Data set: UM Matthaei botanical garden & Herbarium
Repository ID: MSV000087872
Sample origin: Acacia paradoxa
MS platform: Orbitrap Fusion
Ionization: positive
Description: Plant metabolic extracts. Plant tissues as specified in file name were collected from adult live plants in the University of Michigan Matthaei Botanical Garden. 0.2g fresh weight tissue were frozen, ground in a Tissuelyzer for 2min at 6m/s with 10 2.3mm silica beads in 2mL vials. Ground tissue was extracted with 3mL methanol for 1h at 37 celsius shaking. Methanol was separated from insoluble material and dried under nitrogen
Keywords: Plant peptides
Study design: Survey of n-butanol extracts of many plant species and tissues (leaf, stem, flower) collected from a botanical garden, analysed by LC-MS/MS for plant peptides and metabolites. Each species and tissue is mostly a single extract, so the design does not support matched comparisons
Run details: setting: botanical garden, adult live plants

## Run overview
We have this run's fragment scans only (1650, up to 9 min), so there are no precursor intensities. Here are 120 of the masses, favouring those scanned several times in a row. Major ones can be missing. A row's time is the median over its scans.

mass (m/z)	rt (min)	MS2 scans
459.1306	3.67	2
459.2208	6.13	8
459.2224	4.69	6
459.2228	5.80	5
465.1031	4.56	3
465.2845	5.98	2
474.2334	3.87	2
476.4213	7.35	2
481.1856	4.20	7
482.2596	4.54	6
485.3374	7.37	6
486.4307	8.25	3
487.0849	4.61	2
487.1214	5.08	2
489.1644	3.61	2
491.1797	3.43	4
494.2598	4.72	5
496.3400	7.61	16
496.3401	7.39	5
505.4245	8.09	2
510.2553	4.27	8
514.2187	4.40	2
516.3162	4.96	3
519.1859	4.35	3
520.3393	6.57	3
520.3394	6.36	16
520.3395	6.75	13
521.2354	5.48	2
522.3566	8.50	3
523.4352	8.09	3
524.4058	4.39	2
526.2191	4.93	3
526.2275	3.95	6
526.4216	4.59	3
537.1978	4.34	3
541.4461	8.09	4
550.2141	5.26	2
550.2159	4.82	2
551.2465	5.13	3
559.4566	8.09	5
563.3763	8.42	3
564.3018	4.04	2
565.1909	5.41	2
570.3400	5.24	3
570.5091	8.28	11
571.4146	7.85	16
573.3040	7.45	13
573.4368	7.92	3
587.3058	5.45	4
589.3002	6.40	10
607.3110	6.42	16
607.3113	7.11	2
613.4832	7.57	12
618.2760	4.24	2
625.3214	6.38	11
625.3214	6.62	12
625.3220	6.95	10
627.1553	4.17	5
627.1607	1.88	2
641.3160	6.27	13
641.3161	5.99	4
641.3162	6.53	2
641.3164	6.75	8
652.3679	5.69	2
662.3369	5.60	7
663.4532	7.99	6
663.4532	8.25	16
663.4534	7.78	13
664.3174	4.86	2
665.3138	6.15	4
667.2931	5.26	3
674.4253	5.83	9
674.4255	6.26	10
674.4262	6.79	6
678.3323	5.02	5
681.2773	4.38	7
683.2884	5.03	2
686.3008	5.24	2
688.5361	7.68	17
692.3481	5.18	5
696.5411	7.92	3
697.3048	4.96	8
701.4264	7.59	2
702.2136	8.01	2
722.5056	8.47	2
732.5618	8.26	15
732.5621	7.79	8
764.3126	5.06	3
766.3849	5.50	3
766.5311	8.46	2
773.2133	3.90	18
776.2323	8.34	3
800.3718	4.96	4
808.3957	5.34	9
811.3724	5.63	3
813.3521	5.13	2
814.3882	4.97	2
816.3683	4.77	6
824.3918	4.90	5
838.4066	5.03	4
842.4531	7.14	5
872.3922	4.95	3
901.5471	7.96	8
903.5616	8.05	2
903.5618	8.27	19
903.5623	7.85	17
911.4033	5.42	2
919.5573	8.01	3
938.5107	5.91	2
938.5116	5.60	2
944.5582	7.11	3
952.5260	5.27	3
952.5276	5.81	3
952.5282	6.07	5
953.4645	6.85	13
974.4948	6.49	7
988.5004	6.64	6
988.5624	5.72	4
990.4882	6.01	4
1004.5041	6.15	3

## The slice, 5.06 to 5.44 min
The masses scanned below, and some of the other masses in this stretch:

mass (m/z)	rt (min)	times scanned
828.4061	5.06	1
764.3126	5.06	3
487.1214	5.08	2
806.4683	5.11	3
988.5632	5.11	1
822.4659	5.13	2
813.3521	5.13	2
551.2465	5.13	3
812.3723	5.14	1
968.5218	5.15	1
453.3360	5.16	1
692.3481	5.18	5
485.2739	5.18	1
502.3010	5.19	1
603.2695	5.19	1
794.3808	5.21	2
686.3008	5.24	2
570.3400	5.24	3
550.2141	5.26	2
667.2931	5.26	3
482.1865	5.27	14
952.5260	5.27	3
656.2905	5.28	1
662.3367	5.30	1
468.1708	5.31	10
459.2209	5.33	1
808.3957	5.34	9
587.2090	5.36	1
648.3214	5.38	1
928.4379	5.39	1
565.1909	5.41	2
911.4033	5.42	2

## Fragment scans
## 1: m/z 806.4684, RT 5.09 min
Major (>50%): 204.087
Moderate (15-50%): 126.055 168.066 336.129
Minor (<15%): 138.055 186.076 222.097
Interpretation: Likely formula C43H67NO13 ([M+H]+, ion C43H68NO13+).
Fragment ions:
- 126.055 C6H8NO2+
- 138.055 C7H8NO2+
- 168.066 C8H10NO3+
- 186.076 C8H12NO4+
- 204.087 C8H14NO5+
- 222.097 C8H16NO6+
- 336.129 C13H22NO9+

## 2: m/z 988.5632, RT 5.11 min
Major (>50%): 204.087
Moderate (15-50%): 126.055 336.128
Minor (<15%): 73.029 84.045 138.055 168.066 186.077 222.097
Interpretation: Best ion formula, uncertain: C53H82NO16+.
Fragment ions:
- 73.029 C3H5O2+
- 84.045 C4H6NO+
- 126.055 C6H8NO2+
- 138.055 C7H8NO2+
- 168.066 C8H10NO3+
- 186.077 C8H12NO4+
- 204.087 C8H14NO5+
- 222.097 C8H16NO6+

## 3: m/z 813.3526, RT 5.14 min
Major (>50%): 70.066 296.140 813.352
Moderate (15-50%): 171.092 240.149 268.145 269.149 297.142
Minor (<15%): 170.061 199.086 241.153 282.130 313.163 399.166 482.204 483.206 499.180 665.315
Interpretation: Low-mass fragments fit 171.092 C11H11N2+, 70.066 C4H8N+. No confident formula. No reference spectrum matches.

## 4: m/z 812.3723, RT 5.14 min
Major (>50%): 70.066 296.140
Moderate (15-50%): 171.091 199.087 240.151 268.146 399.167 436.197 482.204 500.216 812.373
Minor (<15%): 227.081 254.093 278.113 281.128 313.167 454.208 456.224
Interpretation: Low-mass fragments fit 171.091 C11H11N2+, 70.066 C4H8N+. No confident formula. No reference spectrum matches.

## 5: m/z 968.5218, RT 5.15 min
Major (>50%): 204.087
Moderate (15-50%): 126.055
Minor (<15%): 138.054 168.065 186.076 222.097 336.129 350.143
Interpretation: Composition C49H78NO18+; not identified further.
Fragment ions:
- 126.055 C6H8NO2+
- 138.054 C7H8NO2+
- 168.065 C8H10NO3+
- 186.076 C8H12NO4+
- 204.087 C8H14NO5+
- 222.097 C8H16NO6+
- 336.129 C13H22NO9+

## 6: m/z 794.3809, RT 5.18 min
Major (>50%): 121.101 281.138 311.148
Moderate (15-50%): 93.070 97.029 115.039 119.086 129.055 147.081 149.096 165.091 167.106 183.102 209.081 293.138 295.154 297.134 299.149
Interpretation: Low-mass fragments fit 119.086 C9H11+, 115.039 C5H7O3+, 97.029 C5H5O2+, 93.070 C7H9+. No confident formula. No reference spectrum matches.

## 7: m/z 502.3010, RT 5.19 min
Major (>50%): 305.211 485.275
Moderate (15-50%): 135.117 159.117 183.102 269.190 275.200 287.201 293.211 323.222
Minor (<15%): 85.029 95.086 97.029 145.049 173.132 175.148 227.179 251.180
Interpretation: Best ion formula, uncertain: C25H44NO9+.
Fragment ions:
- 85.029 C4H5O2+
- 95.086 C7H11+
- 97.029 C5H5O2+
- 135.117 C10H15+
- 145.049 C6H9O4+
- 159.117 C12H15+
- 173.132 C13H17+
- 175.148 C13H19+
- 183.102 C10H15O3+
- 227.179 C17H23+
- 251.180 C19H23+
- 269.190 C19H25O+
- 275.200 C18H27O2+
- 293.211 C18H29O3+
- 305.211 C19H29O3+
- 323.222 C19H31O4+
- 485.275 C25H41O9+ (NH3 lost)

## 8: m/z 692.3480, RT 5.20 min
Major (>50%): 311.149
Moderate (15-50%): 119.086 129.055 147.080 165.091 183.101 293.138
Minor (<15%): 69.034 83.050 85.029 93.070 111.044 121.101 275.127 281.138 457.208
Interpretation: Likely formula C32H50O15 ([M+NH4]+, ion C32H54NO15+).
Fragment ions:
- 69.034 C4H5O+
- 83.050 C5H7O+
- 85.029 C4H5O2+
- 93.070 C7H9+
- 111.044 C6H7O2+
- 119.086 C9H11+
- 129.055 C6H9O3+
- 147.080 C10H11O+
- 165.091 C10H13O2+
- 183.101 C10H15O3+
- 275.127 C16H19O4+
- 281.138 C15H21O5+
- 293.138 C16H21O5+
- 311.149 C16H23O6+
- 457.208 C22H33O10+

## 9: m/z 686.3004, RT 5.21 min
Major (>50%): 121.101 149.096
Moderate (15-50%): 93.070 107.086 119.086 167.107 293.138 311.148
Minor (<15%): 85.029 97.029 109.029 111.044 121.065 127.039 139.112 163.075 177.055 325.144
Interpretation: Likely formula C32H44O15 ([M+NH4]+, ion C32H48NO15+). Class: Saccharolipids.
Fragment ions:
- 85.029 C4H5O2+
- 93.070 C7H9+
- 97.029 C5H5O2+
- 107.086 C8H11+
- 109.029 C6H5O2+
- 111.044 C6H7O2+
- 119.086 C9H11+
- 121.065 C8H9O+
- 127.039 C6H7O3+
- 139.112 C9H15O+
- 149.096 C10H13O+
- 163.075 C10H11O2+
- 167.107 C10H15O2+
- 177.055 C10H9O3+
- 293.138 C16H21O5+
- 311.148 C16H23O6+
- 325.144 C20H21O4+

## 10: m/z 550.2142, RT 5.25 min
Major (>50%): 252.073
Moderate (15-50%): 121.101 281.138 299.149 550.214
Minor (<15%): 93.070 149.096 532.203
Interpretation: Best ion formula, uncertain: C23H36NO14+. This scan alone may not settle the call.
Fragment ions:
- 93.070 C7H9+
- 149.096 C10H13O+
- 252.073 C8H14NO8+
- 281.138 C15H21O5+
- 299.149 C15H23O6+
- 532.203 C23H34NO13+ (H2O lost)
- 550.214 precursor

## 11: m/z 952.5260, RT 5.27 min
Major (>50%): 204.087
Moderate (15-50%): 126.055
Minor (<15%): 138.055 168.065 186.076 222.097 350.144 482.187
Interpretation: [M+H]+ of C49H77NO17; a weak lead is porsapogenin 7, CC(=O)NC1C(OC2CCC3(C)C(CCC4(C)C3CC=C3C5CC(C)(C)C6CC5(C(=O)O6)C(O)CC34C)C2(C)C)OC(COC2OC(C)C(O)C(O)C2OC2OCC(O)C(O)C2O)C(O)C1O or something close to it. Class: Prenol lipids.
Fragment ions:
- 126.055 C6H8NO2+
- 138.055 C7H8NO2+
- 168.065 C8H10NO3+
- 186.076 C8H12NO4+
- 204.087 C8H14NO5+
- 222.097 C8H16NO6+
- 350.144 C14H24NO9+
- 482.187 C19H32NO13+

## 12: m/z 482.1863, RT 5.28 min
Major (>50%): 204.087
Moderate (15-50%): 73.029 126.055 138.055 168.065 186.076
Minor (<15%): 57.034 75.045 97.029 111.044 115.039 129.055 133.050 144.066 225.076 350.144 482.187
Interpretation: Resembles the [M+H-H2O]+ spectrum of Glycan Le-A Trisaccharide (CC(=O)NC1C(O)OC(CO)C(OC2OC(C)C(O)C(O)C2O)C1OC1OC(CO)C(O)C(O)C1O, m/z 512.1974); the precursor differs by -CH2O. Ion formula C19H32NO13+. The link is tentative.
Fragment ions:
- 97.029 C5H5O2+
- 111.044 C6H7O2+
- 115.039 C5H7O3+
- 126.055 C6H8NO2+
- 138.055 C7H8NO2+
- 144.066 C6H10NO3+
- 168.065 C8H10NO3+
- 186.076 C8H12NO4+
- 204.087 C8H14NO5+
- 482.187 precursor

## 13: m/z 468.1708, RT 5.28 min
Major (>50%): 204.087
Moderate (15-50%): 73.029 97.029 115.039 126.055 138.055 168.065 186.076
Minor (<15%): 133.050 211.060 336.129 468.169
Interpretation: Composition C18H30NO13+; not identified further. Class: Organooxygen compounds. Possibly formed in the source.
Fragment ions:
- 73.029 C3H5O2+
- 97.029 C5H5O2+
- 115.039 C5H7O3+
- 126.055 C6H8NO2+
- 133.050 C5H9O4+
- 138.055 C7H8NO2+
- 168.065 C8H10NO3+
- 186.076 C8H12NO4+
- 204.087 C8H14NO5+
- 211.060 C10H11O5+
- 336.129 C13H22NO9+
- 468.169 precursor

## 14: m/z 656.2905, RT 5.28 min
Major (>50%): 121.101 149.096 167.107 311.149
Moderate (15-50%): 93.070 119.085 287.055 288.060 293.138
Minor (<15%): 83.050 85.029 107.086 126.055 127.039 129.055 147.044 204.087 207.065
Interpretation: Likely formula C31H42O14 ([M+NH4]+, ion C31H46NO14+).
Fragment ions:
- 83.050 C5H7O+
- 85.029 C4H5O2+
- 93.070 C7H9+
- 107.086 C8H11+
- 119.085 C9H11+
- 127.039 C6H7O3+
- 129.055 C6H9O3+
- 147.044 C9H7O2+
- 149.096 C10H13O+
- 167.107 C10H15O2+
- 204.087 C8H14NO5+
- 207.065 C11H11O4+
- 287.055 C15H11O6+
- 293.138 C16H21O5+
- 311.149 C16H23O6+

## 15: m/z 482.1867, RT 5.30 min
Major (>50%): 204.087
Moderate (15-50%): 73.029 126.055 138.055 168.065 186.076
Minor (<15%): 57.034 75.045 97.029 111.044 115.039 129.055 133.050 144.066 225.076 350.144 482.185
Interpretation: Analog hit: Glycan Le-A Trisaccharide | CC(=O)NC1C(O)OC(CO)C(OC2OC(C)C(O)C(O)C2O)C1OC1OC(CO)C(O)C(O)C1O | [M+H-H2O]+ | delta -30.0106 | -CH2O. That gives C19H32NO13+. The link is tentative.
Fragment ions:
- 97.029 C5H5O2+
- 111.044 C6H7O2+
- 115.039 C5H7O3+
- 126.055 C6H8NO2+
- 138.055 C7H8NO2+
- 144.066 C6H10NO3+
- 168.065 C8H10NO3+
- 186.076 C8H12NO4+
- 204.087 C8H14NO5+
- 482.185 precursor

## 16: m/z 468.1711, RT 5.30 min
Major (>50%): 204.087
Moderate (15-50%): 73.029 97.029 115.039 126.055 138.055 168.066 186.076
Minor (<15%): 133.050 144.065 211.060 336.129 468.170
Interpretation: Composition C18H30NO13+; not identified further. Class: Organooxygen compounds. Possibly formed in the source.
Fragment ions:
- 73.029 C3H5O2+
- 97.029 C5H5O2+
- 115.039 C5H7O3+
- 126.055 C6H8NO2+
- 133.050 C5H9O4+
- 138.055 C7H8NO2+
- 144.065 C6H10NO3+
- 168.066 C8H10NO3+
- 186.076 C8H12NO4+
- 204.087 C8H14NO5+
- 211.060 C10H11O5+
- 336.129 C13H22NO9+
- 468.170 precursor

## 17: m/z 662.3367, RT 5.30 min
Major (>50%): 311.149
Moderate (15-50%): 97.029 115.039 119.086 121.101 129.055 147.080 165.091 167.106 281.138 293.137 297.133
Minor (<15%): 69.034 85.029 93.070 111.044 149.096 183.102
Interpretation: Likely formula C31H48O14 ([M+NH4]+, ion C31H52NO14+).
Fragment ions:
- 69.034 C4H5O+
- 85.029 C4H5O2+
- 93.070 C7H9+
- 97.029 C5H5O2+
- 111.044 C6H7O2+
- 115.039 C5H7O3+
- 119.086 C9H11+
- 129.055 C6H9O3+
- 147.080 C10H11O+
- 149.096 C10H13O+
- 165.091 C10H13O2+
- 183.102 C10H15O3+
- 281.138 C15H21O5+
- 297.133 C15H21O6+
- 311.149 C16H23O6+

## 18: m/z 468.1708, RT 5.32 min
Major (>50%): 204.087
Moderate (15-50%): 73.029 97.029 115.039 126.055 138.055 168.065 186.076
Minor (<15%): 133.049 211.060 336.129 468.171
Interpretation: Composition C18H30NO13+; not identified further. Class: Organooxygen compounds. Possibly formed in the source.
Fragment ions:
- 73.029 C3H5O2+
- 97.029 C5H5O2+
- 115.039 C5H7O3+
- 126.055 C6H8NO2+
- 133.049 C5H9O4+
- 138.055 C7H8NO2+
- 168.065 C8H10NO3+
- 186.076 C8H12NO4+
- 204.087 C8H14NO5+
- 211.060 C10H11O5+
- 336.129 C13H22NO9+
- 468.171 precursor

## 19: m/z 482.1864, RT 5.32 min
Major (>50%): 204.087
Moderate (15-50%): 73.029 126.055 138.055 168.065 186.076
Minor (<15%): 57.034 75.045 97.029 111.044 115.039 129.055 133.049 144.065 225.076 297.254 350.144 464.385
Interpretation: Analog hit: Glycan Le-A Trisaccharide | CC(=O)NC1C(O)OC(CO)C(OC2OC(C)C(O)C(O)C2O)C1OC1OC(CO)C(O)C(O)C1O | [M+H-H2O]+ | delta -30.0106 | -CH2O. That gives C19H32NO13+. The formula is firmer than the structure.
Fragment ions:
- 97.029 C5H5O2+
- 111.044 C6H7O2+
- 115.039 C5H7O3+
- 126.055 C6H8NO2+
- 138.055 C7H8NO2+
- 144.065 C6H10NO3+
- 168.065 C8H10NO3+
- 186.076 C8H12NO4+
- 204.087 C8H14NO5+

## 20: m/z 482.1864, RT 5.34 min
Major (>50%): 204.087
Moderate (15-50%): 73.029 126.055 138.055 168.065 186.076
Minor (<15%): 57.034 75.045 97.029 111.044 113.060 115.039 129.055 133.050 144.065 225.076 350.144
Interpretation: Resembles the [M+H-H2O]+ spectrum of Glycan Le-A Trisaccharide (CC(=O)NC1C(O)OC(CO)C(OC2OC(C)C(O)C(O)C2O)C1OC1OC(CO)C(O)C(O)C1O, m/z 512.1974); the precursor differs by -CH2O. That gives C19H32NO13+. Treat the relationship as a lead only.
Fragment ions:
- 97.029 C5H5O2+
- 111.044 C6H7O2+
- 115.039 C5H7O3+
- 126.055 C6H8NO2+
- 138.055 C7H8NO2+
- 144.065 C6H10NO3+
- 168.065 C8H10NO3+
- 186.076 C8H12NO4+
- 204.087 C8H14NO5+

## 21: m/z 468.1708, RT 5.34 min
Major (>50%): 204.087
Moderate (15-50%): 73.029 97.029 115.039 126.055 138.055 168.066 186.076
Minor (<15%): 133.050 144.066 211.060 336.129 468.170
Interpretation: Composition C18H30NO13+; not identified further. Class: Organooxygen compounds.
Fragment ions:
- 73.029 C3H5O2+
- 97.029 C5H5O2+
- 115.039 C5H7O3+
- 126.055 C6H8NO2+
- 133.050 C5H9O4+
- 138.055 C7H8NO2+
- 144.066 C6H10NO3+
- 168.066 C8H10NO3+
- 186.076 C8H12NO4+
- 204.087 C8H14NO5+
- 211.060 C10H11O5+
- 336.129 C13H22NO9+
- 468.170 precursor

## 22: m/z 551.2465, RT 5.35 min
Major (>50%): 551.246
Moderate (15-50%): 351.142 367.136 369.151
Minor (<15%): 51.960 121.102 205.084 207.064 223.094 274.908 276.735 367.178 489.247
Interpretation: Likely formula C26H40O11 ([M+Na]+, ion C26H40NaO11+).
Fragment ions:
- 205.084 C10H14NaO3+
- 207.064 C9H12NaO4+
- 223.094 C10H16NaO4+
- 351.142 C16H24NaO7+
- 367.136 C16H24NaO8+
- 369.151 C16H26NaO8+
- 489.247 C25H38NaO8+ (CH2O3 lost)
- 551.246 precursor

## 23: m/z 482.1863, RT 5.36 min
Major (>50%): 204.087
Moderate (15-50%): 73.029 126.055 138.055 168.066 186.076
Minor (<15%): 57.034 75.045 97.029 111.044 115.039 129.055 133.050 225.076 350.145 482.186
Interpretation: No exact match. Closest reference: Glycan Le-A Trisaccharide, CC(=O)NC1C(O)OC(CO)C(OC2OC(C)C(O)C(O)C2O)C1OC1OC(CO)C(O)C(O)C1O ([M+H-H2O]+ 512.1974), shifted by -30.0106 (-CH2O). Ion formula C19H32NO13+. The link is tentative.
Fragment ions:
- 97.029 C5H5O2+
- 111.044 C6H7O2+
- 115.039 C5H7O3+
- 126.055 C6H8NO2+
- 138.055 C7H8NO2+
- 168.066 C8H10NO3+
- 186.076 C8H12NO4+
- 204.087 C8H14NO5+
- 482.186 precursor

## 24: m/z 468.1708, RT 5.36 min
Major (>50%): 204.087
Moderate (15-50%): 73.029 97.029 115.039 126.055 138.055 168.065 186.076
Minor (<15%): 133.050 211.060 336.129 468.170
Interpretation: Composition C18H30NO13+; not identified further. Class: Organooxygen compounds.
Fragment ions:
- 73.029 C3H5O2+
- 97.029 C5H5O2+
- 115.039 C5H7O3+
- 126.055 C6H8NO2+
- 133.050 C5H9O4+
- 138.055 C7H8NO2+
- 168.065 C8H10NO3+
- 186.076 C8H12NO4+
- 204.087 C8H14NO5+
- 211.060 C10H11O5+
- 336.129 C13H22NO9+
- 468.170 precursor

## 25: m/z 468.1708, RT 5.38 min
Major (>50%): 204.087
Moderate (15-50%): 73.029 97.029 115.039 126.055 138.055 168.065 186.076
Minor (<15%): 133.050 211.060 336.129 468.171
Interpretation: Composition C18H30NO13+; not identified further. Class: Organooxygen compounds.
Fragment ions:
- 73.029 C3H5O2+
- 97.029 C5H5O2+
- 115.039 C5H7O3+
- 126.055 C6H8NO2+
- 133.050 C5H9O4+
- 138.055 C7H8NO2+
- 168.065 C8H10NO3+
- 186.076 C8H12NO4+
- 204.087 C8H14NO5+
- 211.060 C10H11O5+
- 336.129 C13H22NO9+
- 468.171 precursor

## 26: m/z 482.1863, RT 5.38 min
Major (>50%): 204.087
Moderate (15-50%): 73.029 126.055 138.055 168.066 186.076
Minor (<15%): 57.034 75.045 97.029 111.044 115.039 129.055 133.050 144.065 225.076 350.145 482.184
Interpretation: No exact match. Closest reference: Glycan Le-A Trisaccharide, CC(=O)NC1C(O)OC(CO)C(OC2OC(C)C(O)C(O)C2O)C1OC1OC(CO)C(O)C(O)C1O ([M+H-H2O]+ 512.1974), shifted by -30.0106 (-CH2O). That gives C19H32NO13+. Treat the relationship as a lead only.
Fragment ions:
- 97.029 C5H5O2+
- 111.044 C6H7O2+
- 115.039 C5H7O3+
- 126.055 C6H8NO2+
- 138.055 C7H8NO2+
- 144.065 C6H10NO3+
- 168.066 C8H10NO3+
- 186.076 C8H12NO4+
- 204.087 C8H14NO5+
- 482.184 precursor

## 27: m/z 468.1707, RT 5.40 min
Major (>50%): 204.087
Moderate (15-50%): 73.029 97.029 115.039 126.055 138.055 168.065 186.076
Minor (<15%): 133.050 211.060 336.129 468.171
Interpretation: Composition C18H30NO13+; not identified further. Class: Organooxygen compounds.
Fragment ions:
- 73.029 C3H5O2+
- 97.029 C5H5O2+
- 115.039 C5H7O3+
- 126.055 C6H8NO2+
- 133.050 C5H9O4+
- 138.055 C7H8NO2+
- 168.065 C8H10NO3+
- 186.076 C8H12NO4+
- 204.087 C8H14NO5+
- 211.060 C10H11O5+
- 336.129 C13H22NO9+
- 468.171 precursor

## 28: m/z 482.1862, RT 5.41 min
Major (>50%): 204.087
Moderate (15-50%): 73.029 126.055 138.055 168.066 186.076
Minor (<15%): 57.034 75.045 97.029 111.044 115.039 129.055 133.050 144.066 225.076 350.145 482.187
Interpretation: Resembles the [M+H-H2O]+ spectrum of Glycan Le-A Trisaccharide (CC(=O)NC1C(O)OC(CO)C(OC2OC(C)C(O)C(O)C2O)C1OC1OC(CO)C(O)C(O)C1O, m/z 512.1974); the precursor differs by -CH2O. Ion formula C19H32NO13+. The formula is firmer than the structure.
Fragment ions:
- 97.029 C5H5O2+
- 111.044 C6H7O2+
- 115.039 C5H7O3+
- 126.055 C6H8NO2+
- 138.055 C7H8NO2+
- 144.066 C6H10NO3+
- 168.066 C8H10NO3+
- 186.076 C8H12NO4+
- 204.087 C8H14NO5+
- 482.187 precursor

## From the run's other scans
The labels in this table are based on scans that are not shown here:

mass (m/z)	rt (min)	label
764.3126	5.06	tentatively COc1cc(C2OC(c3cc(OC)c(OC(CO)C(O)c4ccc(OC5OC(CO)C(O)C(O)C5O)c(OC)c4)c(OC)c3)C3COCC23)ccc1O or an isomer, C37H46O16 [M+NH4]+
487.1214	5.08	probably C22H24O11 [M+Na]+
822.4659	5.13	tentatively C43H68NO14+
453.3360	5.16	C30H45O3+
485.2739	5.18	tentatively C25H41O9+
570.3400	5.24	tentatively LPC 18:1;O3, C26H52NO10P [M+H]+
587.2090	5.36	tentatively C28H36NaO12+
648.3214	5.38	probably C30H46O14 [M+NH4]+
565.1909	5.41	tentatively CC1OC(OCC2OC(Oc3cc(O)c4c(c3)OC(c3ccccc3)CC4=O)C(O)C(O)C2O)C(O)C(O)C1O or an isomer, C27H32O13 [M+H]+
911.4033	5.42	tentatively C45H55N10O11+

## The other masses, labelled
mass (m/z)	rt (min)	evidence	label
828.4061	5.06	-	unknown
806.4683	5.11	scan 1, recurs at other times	probably C43H67NO13 [M+H]+ (perhaps background, or a peak's tail)
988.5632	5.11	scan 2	tentatively C53H82NO16+
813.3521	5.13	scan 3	unknown
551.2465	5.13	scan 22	probably C26H40O11 [M+Na]+
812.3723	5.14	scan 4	unknown
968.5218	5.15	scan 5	C49H78NO18+
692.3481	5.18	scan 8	probably C32H50O15 [M+NH4]+
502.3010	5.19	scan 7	tentatively C25H44NO9+
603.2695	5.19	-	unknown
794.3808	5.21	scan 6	unknown
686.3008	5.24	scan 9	probably C32H44O15 [M+NH4]+
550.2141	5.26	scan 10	tentatively C23H36NO14+
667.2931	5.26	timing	probably [M+Na]+ of the molecule that gives 662.3367 (C31H48O14)
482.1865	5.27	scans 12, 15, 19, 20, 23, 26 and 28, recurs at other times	C19H32NO13+ (perhaps background, or a peak's tail)
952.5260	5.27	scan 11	tentatively porsapogenin 7 or an isomer, C49H77NO17 [M+H]+
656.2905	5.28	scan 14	probably C31H42O14 [M+NH4]+
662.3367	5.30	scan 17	probably C31H48O14 [M+NH4]+
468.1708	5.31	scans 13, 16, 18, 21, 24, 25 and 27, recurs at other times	C18H30NO13+ (perhaps background, or a peak's tail)
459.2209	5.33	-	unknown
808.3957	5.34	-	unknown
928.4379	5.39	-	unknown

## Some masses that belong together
- At 5.30 min, 2 masses probably come from one molecule, C31H48O14: 662.3367 [M+NH4]+ and 667.2931 [M+Na]+.